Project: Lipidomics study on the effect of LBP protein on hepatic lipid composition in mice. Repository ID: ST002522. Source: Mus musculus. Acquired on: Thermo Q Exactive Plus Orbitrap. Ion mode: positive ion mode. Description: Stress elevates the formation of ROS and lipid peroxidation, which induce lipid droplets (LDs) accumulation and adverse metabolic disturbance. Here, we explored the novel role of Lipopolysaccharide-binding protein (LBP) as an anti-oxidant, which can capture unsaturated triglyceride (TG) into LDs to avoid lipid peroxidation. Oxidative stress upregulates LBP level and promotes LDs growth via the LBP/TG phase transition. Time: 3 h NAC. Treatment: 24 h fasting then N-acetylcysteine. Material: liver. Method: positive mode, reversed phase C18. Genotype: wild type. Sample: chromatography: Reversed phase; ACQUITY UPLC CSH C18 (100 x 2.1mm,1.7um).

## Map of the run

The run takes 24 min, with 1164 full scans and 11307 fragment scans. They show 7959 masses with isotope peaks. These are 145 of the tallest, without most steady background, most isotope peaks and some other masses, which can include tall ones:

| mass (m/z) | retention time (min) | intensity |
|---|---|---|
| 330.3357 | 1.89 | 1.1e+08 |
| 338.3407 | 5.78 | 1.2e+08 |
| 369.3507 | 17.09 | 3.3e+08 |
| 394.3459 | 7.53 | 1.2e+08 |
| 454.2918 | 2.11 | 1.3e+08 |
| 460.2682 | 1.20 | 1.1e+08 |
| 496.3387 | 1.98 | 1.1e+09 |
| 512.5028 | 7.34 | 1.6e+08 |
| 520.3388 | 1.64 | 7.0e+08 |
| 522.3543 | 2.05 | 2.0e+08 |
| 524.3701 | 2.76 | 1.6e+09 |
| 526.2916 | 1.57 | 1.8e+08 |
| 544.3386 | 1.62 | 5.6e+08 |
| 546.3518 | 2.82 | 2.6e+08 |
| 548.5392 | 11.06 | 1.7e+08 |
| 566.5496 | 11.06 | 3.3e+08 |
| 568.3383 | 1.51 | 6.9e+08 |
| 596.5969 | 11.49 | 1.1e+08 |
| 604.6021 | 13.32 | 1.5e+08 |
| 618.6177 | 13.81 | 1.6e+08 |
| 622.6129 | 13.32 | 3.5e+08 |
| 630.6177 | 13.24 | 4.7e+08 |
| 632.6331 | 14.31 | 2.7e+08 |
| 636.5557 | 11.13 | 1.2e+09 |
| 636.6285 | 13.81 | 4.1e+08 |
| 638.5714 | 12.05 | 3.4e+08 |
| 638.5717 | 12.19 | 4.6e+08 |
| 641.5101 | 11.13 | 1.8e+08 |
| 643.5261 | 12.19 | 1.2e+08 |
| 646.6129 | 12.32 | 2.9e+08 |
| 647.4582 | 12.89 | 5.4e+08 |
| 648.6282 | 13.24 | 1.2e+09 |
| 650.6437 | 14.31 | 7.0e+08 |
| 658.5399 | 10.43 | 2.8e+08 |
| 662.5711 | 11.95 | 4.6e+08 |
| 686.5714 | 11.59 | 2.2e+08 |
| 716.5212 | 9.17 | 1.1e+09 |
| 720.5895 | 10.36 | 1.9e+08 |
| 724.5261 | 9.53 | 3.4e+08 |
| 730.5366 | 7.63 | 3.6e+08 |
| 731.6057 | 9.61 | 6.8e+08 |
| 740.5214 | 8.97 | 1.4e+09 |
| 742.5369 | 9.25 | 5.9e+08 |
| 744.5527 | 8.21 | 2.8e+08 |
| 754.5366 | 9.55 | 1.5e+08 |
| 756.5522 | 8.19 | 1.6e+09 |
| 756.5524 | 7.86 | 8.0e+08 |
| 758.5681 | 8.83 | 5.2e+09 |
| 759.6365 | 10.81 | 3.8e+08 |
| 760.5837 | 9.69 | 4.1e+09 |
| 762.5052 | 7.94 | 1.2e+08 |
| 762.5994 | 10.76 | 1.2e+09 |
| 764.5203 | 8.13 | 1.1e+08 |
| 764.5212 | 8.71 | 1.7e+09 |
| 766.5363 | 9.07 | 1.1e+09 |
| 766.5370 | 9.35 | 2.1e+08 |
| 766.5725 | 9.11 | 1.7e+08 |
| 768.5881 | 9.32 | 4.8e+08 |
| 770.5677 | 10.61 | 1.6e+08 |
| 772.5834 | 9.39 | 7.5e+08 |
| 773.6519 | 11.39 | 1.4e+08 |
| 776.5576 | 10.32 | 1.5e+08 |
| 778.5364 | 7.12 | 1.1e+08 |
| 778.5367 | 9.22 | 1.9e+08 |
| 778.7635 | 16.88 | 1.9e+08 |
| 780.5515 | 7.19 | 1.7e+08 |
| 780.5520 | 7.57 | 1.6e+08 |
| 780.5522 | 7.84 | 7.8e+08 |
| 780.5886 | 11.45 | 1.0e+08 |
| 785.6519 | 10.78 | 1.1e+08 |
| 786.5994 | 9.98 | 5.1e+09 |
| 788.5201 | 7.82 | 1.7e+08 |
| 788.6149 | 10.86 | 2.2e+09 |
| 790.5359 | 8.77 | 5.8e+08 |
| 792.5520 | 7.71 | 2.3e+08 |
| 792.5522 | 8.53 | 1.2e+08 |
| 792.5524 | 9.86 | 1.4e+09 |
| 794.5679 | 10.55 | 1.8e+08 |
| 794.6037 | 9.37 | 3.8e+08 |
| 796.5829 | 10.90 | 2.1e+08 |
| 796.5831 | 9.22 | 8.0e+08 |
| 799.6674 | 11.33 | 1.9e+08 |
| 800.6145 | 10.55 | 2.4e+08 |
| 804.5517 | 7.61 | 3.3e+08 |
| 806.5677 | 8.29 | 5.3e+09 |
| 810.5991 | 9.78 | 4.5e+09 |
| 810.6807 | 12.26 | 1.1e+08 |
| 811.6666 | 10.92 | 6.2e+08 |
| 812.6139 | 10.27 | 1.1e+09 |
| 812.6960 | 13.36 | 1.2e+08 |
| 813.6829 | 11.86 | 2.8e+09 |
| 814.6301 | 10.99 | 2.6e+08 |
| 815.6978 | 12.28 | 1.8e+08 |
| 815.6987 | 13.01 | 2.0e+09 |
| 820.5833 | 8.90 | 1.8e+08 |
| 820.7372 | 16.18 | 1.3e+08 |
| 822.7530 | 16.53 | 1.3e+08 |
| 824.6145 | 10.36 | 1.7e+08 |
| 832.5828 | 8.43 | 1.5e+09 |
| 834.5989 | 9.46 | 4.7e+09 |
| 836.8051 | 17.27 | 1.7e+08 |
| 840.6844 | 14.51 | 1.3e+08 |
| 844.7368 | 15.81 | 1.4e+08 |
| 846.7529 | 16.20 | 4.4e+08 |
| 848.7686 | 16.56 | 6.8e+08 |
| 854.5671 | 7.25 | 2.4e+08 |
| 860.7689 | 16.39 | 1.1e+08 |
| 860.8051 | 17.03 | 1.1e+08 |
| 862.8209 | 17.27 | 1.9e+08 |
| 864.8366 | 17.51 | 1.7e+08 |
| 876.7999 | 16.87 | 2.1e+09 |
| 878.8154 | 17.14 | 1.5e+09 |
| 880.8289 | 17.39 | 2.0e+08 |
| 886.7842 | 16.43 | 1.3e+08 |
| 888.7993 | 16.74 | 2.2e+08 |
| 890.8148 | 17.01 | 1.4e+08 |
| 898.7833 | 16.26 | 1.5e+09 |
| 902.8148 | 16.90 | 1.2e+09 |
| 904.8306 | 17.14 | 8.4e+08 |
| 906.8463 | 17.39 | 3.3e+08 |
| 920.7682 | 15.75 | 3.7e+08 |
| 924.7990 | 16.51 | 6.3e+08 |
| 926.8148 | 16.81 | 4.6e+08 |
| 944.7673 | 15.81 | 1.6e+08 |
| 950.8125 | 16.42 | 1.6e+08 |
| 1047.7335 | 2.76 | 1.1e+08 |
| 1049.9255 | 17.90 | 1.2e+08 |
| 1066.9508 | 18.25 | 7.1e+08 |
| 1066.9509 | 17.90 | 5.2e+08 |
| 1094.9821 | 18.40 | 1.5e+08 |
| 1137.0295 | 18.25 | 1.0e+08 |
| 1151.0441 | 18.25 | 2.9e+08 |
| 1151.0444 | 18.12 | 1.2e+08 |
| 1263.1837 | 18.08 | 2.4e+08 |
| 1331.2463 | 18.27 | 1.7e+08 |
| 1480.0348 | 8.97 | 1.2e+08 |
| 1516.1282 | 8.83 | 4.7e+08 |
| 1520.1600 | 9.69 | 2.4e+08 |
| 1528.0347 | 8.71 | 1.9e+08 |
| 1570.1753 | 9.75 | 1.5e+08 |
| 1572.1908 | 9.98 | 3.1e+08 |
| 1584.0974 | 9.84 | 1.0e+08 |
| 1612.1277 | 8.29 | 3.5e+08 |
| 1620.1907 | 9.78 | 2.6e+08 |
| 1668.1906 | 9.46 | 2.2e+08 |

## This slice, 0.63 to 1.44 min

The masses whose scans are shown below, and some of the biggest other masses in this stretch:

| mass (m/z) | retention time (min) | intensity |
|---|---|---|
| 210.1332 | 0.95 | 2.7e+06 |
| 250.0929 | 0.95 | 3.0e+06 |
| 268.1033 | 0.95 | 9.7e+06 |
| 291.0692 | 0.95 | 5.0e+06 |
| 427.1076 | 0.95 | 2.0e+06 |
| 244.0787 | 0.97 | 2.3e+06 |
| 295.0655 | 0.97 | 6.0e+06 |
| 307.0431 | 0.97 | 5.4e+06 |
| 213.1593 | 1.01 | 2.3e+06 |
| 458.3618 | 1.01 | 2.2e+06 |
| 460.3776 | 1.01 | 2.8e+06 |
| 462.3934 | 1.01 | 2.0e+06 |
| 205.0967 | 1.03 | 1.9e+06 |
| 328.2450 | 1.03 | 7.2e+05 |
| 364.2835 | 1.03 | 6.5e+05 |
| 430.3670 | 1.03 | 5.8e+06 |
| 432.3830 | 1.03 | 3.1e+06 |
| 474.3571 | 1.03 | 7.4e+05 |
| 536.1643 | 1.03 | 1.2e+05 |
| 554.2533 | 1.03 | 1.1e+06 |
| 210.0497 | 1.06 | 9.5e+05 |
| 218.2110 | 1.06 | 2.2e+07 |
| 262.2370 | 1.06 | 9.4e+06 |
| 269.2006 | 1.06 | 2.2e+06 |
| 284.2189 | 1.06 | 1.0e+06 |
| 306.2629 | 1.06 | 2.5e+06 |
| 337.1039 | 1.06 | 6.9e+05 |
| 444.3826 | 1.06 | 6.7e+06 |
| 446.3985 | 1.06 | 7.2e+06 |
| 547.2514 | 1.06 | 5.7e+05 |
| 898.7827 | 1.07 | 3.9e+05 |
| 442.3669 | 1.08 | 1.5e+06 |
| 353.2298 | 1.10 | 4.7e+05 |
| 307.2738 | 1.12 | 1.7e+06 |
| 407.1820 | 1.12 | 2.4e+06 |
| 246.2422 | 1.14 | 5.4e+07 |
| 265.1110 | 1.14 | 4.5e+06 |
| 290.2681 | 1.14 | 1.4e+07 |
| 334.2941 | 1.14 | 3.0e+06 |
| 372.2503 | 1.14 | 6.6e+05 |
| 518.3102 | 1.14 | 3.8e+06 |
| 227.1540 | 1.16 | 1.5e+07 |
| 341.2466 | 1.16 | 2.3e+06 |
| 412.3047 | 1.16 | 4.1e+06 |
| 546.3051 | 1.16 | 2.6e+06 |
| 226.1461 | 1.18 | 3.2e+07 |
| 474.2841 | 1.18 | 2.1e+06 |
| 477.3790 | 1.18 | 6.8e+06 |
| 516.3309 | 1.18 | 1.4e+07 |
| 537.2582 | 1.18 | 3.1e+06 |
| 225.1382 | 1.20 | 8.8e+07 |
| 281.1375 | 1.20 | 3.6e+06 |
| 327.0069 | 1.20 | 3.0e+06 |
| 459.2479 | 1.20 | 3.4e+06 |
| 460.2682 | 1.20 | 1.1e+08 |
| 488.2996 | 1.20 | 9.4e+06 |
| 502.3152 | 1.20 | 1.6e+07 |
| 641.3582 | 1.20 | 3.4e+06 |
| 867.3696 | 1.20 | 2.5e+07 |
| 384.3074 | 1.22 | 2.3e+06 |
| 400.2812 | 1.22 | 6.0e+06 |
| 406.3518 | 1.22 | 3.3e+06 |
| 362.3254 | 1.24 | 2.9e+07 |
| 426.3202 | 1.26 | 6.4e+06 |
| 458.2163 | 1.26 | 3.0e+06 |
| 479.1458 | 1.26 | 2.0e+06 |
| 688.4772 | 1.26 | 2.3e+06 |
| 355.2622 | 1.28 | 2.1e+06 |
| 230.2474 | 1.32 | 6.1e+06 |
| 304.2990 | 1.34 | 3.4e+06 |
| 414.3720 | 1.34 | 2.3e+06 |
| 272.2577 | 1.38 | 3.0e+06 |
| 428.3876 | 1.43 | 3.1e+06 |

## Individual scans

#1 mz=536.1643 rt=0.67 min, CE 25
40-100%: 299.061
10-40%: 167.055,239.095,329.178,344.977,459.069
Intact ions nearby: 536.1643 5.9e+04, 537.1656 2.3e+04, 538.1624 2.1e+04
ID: Likely siloxane background ion.

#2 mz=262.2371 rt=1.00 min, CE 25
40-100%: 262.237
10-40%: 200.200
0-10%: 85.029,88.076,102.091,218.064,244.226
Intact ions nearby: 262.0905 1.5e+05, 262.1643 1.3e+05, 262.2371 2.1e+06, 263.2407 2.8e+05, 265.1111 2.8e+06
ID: [M+H]+ of C14H31NO3; best candidate, uncertain: 2-[2-(2-hydroxyethoxy)ethyl-octylamino]ethanol, CCCCCCCCN(CCO)CCOCCO. Class: Organonitrogen compounds.
Fragment ions:
  262.237 C14H32NO3+ (precursor)
  244.226 C14H30NO2+ (loss of H2O)
  200.200 C12H26NO+ (loss of C2H6O2)
  102.091 C5H12NO+ (loss of C9H20O2)
  88.076 C4H10NO+ (loss of C10H22O2)
  85.029 C4H5O2+
Structure candidates for C14H31NO3 [M+H]+, most likely first:
  2-[2-(2-hydroxyethoxy)ethyl-octylamino]ethanol, CCCCCCCCN(CCO)CCOCCO: 68%
  none of these: 32%

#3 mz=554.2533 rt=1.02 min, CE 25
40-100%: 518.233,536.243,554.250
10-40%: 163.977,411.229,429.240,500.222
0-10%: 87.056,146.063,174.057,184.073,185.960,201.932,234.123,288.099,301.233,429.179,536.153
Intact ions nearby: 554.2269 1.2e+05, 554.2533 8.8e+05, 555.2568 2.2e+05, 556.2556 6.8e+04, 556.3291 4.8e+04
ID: Precursor loses H2O to 536.243, 2 H2O to 518.233, 3 H2O to 500.222. By mass alone: 87.056 C3H7N2O+. Tentative formulas, best first: C27H36N7O4S+, score 0.08. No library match.

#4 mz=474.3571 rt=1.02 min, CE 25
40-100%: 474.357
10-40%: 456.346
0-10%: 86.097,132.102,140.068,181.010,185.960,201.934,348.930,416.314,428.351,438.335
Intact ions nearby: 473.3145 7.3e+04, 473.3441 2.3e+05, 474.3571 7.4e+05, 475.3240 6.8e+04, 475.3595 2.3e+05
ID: Ion formula probably C29H48NO4+.

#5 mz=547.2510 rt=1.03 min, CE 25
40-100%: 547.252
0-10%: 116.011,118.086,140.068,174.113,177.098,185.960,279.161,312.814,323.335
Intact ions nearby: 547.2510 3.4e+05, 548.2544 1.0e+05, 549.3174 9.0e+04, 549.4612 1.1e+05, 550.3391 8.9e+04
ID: By mass alone: 174.113 C8H16NO3+, 118.086 C5H12NO2+. Formula: undetermined. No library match.

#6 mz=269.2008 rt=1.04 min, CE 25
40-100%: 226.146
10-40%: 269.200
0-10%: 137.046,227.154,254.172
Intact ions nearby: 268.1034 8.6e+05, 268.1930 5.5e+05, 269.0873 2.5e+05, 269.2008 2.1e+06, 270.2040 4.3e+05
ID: [M+H]+ of C18H24N2; best candidate, uncertain: N-propan-2-yl-4-[4-(propan-2-ylamino)phenyl]aniline, CC(C)Nc1ccc(-c2ccc(NC(C)C)cc2)cc1.
Fragment ions:
  269.200 C18H25N2+ (precursor)
  226.146 C15H18N2+•
Structure candidates for C18H24N2 [M+H]+, most likely first:
  N-propan-2-yl-4-[4-(propan-2-ylamino)phenyl]aniline, CC(C)Nc1ccc(-c2ccc(NC(C)C)cc2)cc1: 57%
  none of these: 43%

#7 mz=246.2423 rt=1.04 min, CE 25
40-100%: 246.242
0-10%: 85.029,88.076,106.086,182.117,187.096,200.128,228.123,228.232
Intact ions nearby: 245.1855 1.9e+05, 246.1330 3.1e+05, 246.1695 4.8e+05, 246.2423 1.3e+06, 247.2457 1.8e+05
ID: Ion formula C14H32NO2+; adduct and structure open.

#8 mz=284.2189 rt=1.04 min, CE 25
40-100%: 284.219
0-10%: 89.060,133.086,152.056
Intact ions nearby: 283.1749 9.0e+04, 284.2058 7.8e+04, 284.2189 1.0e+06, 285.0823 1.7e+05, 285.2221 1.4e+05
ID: Elutes with scan 2, and the two masses fit one molecule, C14H31NO3, as [M+H]+ there and [M+Na]+ here. So this ion is probably C14H31NNaO3+.

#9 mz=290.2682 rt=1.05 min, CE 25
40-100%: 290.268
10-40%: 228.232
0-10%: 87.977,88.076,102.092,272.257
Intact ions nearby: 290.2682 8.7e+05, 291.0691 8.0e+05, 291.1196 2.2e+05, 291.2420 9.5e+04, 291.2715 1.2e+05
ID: Ion C16H36NO3+, likely [M+H]+ of C16H35NO3; structure open.
Fragment ions:
  290.268 C16H36NO3+ (precursor)
  228.232 C14H30NO+ (loss of C2H6O2)
  102.092 C5H12NO+ (loss of C11H24O2)
  88.076 C4H10NO+
Structure candidates for C16H35NO3 [M+H]+, most likely first:
  N,N-bis(2-hydroxyethyl)dodecan-1-amine oxide, CCCCCCCCCCCC[N+]([O-])(CCO)CCO: 23%
  2-[decyl-[2-(2-hydroxyethoxy)ethyl]amino]ethanol, CCCCCCCCCCN(CCO)CCOCCO: 21%
  1-[bis(2-hydroxyethyl)amino]dodecan-2-ol, CCCCCCCCCCC(O)CN(CCO)CCO: 5%
  none of these: 51%

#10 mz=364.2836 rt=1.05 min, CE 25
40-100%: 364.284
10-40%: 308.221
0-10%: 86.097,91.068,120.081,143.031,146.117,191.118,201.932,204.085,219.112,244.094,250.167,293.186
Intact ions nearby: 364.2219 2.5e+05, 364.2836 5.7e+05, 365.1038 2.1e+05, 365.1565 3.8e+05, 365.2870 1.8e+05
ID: Precursor loses C4H8 to 308.221. By mass alone: 120.081 C8H10N+, 86.097 C5H12N+. Formula: undetermined. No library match.

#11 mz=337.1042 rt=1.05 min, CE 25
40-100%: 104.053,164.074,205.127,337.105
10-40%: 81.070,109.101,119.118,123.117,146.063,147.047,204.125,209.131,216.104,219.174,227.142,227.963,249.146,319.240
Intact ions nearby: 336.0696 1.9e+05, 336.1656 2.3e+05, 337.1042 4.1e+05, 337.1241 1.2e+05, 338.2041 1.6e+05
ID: Ion formula probably C18H18NaO5+. The call may need more than this one scan. Some main peaks are unassigned, so the spectrum may be mixed.

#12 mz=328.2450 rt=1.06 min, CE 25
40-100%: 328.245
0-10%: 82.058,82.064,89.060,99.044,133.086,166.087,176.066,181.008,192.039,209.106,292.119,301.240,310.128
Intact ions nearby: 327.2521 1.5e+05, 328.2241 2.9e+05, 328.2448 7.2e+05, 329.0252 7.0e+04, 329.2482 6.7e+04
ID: Ion formula probably C16H35NNaO4+. Another ion of the same compound would help confirm this.

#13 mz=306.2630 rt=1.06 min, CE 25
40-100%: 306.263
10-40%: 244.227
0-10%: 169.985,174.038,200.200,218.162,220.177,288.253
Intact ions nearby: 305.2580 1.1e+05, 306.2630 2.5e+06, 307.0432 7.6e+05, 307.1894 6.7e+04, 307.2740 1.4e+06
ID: Ion formula probably C16H36NO4+.
Fragment ions:
  306.263 C16H36NO4+ (precursor)
  288.253 C16H34NO3+ (loss of H2O)
  244.227 C14H30NO2+ (loss of C2H6O2)
  200.200 C12H26NO+ (loss of C4H10O3)

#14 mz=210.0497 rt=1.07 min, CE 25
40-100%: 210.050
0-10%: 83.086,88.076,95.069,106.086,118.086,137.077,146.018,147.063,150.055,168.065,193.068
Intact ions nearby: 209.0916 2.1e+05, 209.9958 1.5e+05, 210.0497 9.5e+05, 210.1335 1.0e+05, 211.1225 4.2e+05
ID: Formula: undetermined. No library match.

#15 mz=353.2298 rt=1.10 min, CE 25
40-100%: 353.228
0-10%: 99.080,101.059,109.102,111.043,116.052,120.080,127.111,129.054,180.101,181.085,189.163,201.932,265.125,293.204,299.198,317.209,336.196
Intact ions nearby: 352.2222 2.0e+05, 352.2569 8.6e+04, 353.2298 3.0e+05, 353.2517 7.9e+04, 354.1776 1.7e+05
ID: By mass alone: 120.080 C8H10N+, 109.102 C8H13+. Formula: undetermined. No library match.

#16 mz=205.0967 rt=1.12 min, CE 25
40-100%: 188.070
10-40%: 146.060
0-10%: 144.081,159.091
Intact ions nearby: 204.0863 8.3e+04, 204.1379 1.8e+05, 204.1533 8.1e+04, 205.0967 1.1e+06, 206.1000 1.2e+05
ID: Tryptophan, C11H12N2O2, [M+H]+, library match (level 2). SMILES NC(Cc1c[nH]c2ccccc12)C(=O)O Ambiguous: O=C(O)CNCc1c[nH]c2ccccc12 fits too.
Fragment ions:
  188.070 C11H10NO2+ (loss of NH3)
  159.091 C10H11N2+ (loss of CH2O2)
  146.060 C9H8NO+ (loss of C2H5NO)
  144.081 C10H10N+ (loss of CH3NO2)

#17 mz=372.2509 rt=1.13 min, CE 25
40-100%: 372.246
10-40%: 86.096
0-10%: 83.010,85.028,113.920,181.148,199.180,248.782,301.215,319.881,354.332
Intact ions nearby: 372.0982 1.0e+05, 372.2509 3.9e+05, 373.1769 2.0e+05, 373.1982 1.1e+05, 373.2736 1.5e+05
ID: By mass alone: 86.096 C5H12N+, 85.028 C4H5O2+. Formula: undetermined. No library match.

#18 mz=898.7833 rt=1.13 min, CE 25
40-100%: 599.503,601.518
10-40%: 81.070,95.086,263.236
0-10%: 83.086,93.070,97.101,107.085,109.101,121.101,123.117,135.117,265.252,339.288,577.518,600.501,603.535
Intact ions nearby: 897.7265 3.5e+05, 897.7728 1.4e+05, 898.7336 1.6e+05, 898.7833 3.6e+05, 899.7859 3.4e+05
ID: Lipid: TG 54:5 (C57H100O6, [M+NH4]+). Sum composition; the individual chains are not resolved.
Fragment ions:
  601.518 C39H69O4+
  600.501 C38H66NO4+
  599.503 C39H67O4+
  263.236 C18H31O+
  123.117 C9H15+
  121.101 C9H13+
  109.101 C8H13+
  97.101 C7H13+
  95.086 C7H11+
  83.086 C6H11+
  81.070 C6H9+

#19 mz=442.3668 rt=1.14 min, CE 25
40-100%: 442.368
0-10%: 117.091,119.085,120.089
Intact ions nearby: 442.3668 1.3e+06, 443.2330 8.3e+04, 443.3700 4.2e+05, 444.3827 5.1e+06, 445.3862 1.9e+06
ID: Ion formula probably C29H48NO2+. Another ion of the same compound would help confirm this.
Fragment ions:
  442.368 C29H48NO2+ (precursor)
  119.085 C9H11+
  117.091 C6H13O2+

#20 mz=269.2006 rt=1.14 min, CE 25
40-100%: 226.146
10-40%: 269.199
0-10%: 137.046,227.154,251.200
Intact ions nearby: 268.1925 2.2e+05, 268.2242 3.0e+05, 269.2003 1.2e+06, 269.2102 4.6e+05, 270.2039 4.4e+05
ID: Tentative formulas, best first: C18H25N2+, score 0.75. The first would be C18H24N2 as [M+H]+. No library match.

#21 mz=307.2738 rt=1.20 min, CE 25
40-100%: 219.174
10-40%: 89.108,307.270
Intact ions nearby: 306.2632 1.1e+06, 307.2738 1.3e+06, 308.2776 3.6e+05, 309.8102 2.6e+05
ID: Ion formula probably C19H35N2O+.
Fragment ions:
  219.174 C15H23O+ (loss of C4H12N2)
  89.108 C4H13N2+
Structure candidates for C19H34N2O [M+H]+, most likely first:
  CN(C)CCNCc1cc(C(C)(C)C)c(O)c(C(C)(C)C)c1: 22%
  CN(C)CCNCc1cc(C(C)(C)C)cc(C(C)(C)C)c1O: 4%
  none of these: 74%

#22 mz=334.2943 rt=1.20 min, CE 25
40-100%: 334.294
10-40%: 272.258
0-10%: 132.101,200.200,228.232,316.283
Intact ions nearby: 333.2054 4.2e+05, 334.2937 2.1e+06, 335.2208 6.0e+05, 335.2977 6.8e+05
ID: Ion formula C18H40NO4+; adduct and structure open.
Fragment ions:
  334.294 C18H40NO4+ (precursor)
  272.258 C16H34NO2+ (loss of C2H6O2)
  228.232 C14H30NO+ (loss of C4H10O3)

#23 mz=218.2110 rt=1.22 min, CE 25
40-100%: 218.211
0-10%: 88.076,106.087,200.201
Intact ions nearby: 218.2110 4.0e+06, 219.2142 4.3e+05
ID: Ion formula C12H28NO2+; adduct and structure open.
Fragment ions:
  218.211 C12H28NO2+ (precursor)
  200.201 C12H26NO+ (loss of H2O)

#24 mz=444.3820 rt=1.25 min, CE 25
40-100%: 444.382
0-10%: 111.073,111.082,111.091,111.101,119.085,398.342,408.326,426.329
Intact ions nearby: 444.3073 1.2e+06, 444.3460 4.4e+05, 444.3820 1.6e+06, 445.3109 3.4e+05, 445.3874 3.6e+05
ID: Precursor loses C2H6O to 398.342. By mass alone: 119.085 C9H11+. Formula: undetermined. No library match.

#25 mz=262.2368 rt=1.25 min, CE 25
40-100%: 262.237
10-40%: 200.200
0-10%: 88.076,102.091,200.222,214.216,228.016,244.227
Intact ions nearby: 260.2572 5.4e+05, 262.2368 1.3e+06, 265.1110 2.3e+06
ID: [M+H]+ of C14H31NO3; best candidate, uncertain: 2-[2-(2-hydroxyethoxy)ethyl-octylamino]ethanol, CCCCCCCCN(CCO)CCOCCO. Class: Organonitrogen compounds. A better scan would help confirm this.
Fragment ions:
  262.237 C14H32NO3+ (precursor)
  244.227 C14H30NO2+ (loss of H2O)
  200.200 C12H26NO+ (loss of C2H6O2)
  102.091 C5H12NO+ (loss of C9H20O2)
  88.076 C4H10NO+ (loss of C10H22O2)
Structure candidates for C14H31NO3 [M+H]+, most likely first:
  2-[2-(2-hydroxyethoxy)ethyl-octylamino]ethanol, CCCCCCCCN(CCO)CCOCCO: 63%
  none of these: 37%

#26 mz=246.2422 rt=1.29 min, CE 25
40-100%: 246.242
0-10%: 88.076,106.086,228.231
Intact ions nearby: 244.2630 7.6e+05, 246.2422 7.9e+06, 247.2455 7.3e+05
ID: Ion formula C14H32NO2+; adduct and structure open.

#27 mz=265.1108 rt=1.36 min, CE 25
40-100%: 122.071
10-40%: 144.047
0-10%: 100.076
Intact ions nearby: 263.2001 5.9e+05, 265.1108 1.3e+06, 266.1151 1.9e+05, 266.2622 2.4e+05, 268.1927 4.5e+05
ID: Ion formula C12H17N4OS+; adduct and structure open.
Fragment ions:
  144.047 C6H10NOS+ (loss of C6H7N3)
  122.071 C6H8N3+ (loss of C6H9NOS)

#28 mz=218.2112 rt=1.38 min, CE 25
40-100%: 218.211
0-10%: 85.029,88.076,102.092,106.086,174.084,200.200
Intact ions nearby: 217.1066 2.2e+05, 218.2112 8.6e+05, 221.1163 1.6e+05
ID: Ion formula C12H28NO2+; adduct and structure open.
Fragment ions:
  218.211 C12H28NO2+ (precursor)
  200.200 C12H26NO+ (loss of H2O)

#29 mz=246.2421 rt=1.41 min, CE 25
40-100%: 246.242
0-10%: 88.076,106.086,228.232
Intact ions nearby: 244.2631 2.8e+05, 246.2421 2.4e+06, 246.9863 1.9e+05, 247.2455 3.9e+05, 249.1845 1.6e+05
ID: Ion formula C14H32NO2+; adduct and structure open.
Fragment ions:
  246.242 C14H32NO2+ (precursor)
  228.232 C14H30NO+ (loss of H2O)

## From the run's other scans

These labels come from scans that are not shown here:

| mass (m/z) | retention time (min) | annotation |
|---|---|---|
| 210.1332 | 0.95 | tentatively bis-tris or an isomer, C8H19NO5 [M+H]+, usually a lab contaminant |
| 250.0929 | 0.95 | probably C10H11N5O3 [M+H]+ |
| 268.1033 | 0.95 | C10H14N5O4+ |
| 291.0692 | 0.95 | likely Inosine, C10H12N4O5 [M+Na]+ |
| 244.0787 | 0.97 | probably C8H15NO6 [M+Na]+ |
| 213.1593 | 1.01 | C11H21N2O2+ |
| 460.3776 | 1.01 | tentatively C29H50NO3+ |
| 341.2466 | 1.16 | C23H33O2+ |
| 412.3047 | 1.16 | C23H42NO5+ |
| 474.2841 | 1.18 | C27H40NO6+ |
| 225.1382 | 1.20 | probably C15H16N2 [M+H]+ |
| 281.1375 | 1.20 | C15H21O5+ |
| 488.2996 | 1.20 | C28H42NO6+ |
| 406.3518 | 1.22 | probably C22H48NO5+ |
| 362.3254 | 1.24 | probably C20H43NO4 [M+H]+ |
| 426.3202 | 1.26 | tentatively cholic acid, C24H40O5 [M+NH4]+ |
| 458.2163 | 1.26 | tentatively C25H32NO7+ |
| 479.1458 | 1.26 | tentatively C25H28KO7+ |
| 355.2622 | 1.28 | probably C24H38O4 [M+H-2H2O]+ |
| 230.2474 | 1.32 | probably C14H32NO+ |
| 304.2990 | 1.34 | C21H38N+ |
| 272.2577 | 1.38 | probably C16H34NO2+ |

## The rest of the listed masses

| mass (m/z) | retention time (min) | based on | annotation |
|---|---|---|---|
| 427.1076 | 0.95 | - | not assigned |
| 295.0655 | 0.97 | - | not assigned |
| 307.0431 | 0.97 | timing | probably [M+K]+ of the molecule that gives 291.0692 (likely Inosine) |
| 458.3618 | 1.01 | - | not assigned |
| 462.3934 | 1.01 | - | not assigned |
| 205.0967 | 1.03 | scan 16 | putatively Tryptophan or an isomer, C11H12N2O2 [M+H]+ |
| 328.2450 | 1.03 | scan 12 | tentatively C16H35NNaO4+ |
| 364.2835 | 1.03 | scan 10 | not assigned |
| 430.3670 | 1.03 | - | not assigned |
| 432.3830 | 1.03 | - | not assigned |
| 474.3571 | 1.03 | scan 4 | tentatively C29H48NO4+ |
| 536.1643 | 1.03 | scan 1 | probably a siloxane background ion |
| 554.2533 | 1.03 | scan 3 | not assigned |
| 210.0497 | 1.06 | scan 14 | not assigned |
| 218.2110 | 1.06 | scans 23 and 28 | C12H28NO2+ |
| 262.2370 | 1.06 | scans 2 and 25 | tentatively 2-[2-(2-hydroxyethoxy)ethyl-octylamino]ethanol, C14H31NO3 [M+H]+, usually a lab contaminant |
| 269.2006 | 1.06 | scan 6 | tentatively N-propan-2-yl-4-[4-(propan-2-ylamino)phenyl]aniline, C18H24N2 [M+H]+ |
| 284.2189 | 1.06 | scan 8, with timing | probably [M+Na]+ of the molecule that gives 262.2370 (C14H31NO3), usually a lab contaminant |
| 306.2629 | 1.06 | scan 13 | tentatively C16H36NO4+ |
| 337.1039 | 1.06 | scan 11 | tentatively C18H18NaO5+ (the spectrum may be mixed) |
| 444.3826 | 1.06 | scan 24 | not assigned |
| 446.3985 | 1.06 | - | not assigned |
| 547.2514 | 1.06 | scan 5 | not assigned |
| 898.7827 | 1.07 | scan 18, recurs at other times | TG 54:5, C57H100O6 [M+NH4]+ (perhaps background, or a peak's tail) |
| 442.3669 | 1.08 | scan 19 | tentatively C29H48NO2+ |
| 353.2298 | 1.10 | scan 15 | not assigned |
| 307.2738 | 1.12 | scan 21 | tentatively C19H35N2O+ |
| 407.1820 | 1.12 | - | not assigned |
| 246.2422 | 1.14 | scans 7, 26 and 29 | probably C14H32NO2+ |
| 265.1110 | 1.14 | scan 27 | C12H17N4OS+ |
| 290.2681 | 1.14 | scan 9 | probably C16H35NO3 [M+H]+ |
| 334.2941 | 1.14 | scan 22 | C18H40NO4+ |
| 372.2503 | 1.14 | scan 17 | not assigned |
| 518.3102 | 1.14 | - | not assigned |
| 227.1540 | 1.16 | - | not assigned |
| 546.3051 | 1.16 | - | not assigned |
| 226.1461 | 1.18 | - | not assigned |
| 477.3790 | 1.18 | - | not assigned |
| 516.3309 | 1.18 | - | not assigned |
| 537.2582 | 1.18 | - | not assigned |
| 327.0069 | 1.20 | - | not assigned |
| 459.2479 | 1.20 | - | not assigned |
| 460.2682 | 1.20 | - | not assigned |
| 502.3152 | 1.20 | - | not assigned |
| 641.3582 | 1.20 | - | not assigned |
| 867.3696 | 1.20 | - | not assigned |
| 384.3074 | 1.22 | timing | probably [M+Na]+ of the molecule that gives 362.3254 (C20H43NO4) |
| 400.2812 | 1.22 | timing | probably [M+K]+ of the molecule that gives 362.3254 (C20H43NO4) |
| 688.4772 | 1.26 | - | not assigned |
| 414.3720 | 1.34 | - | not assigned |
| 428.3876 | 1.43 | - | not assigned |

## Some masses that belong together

- At 0.95 min, 2 masses probably come from one molecule, likely Inosine (C10H12N4O5): 291.0692 [M+Na]+ and 307.0431 [M+K]+.
- At 1.06 min, 2 masses probably come from one molecule, tentatively 2-[2-(2-hydroxyethoxy)ethyl-octylamino]ethanol (C14H31NO3), usually a lab contaminant: 262.2370 [M+H]+ and 284.2189 [M+Na]+.
- At 1.24 min, 3 masses probably come from one molecule, C20H43NO4: 362.3254 [M+H]+, 384.3074 [M+Na]+ and 400.2812 [M+K]+.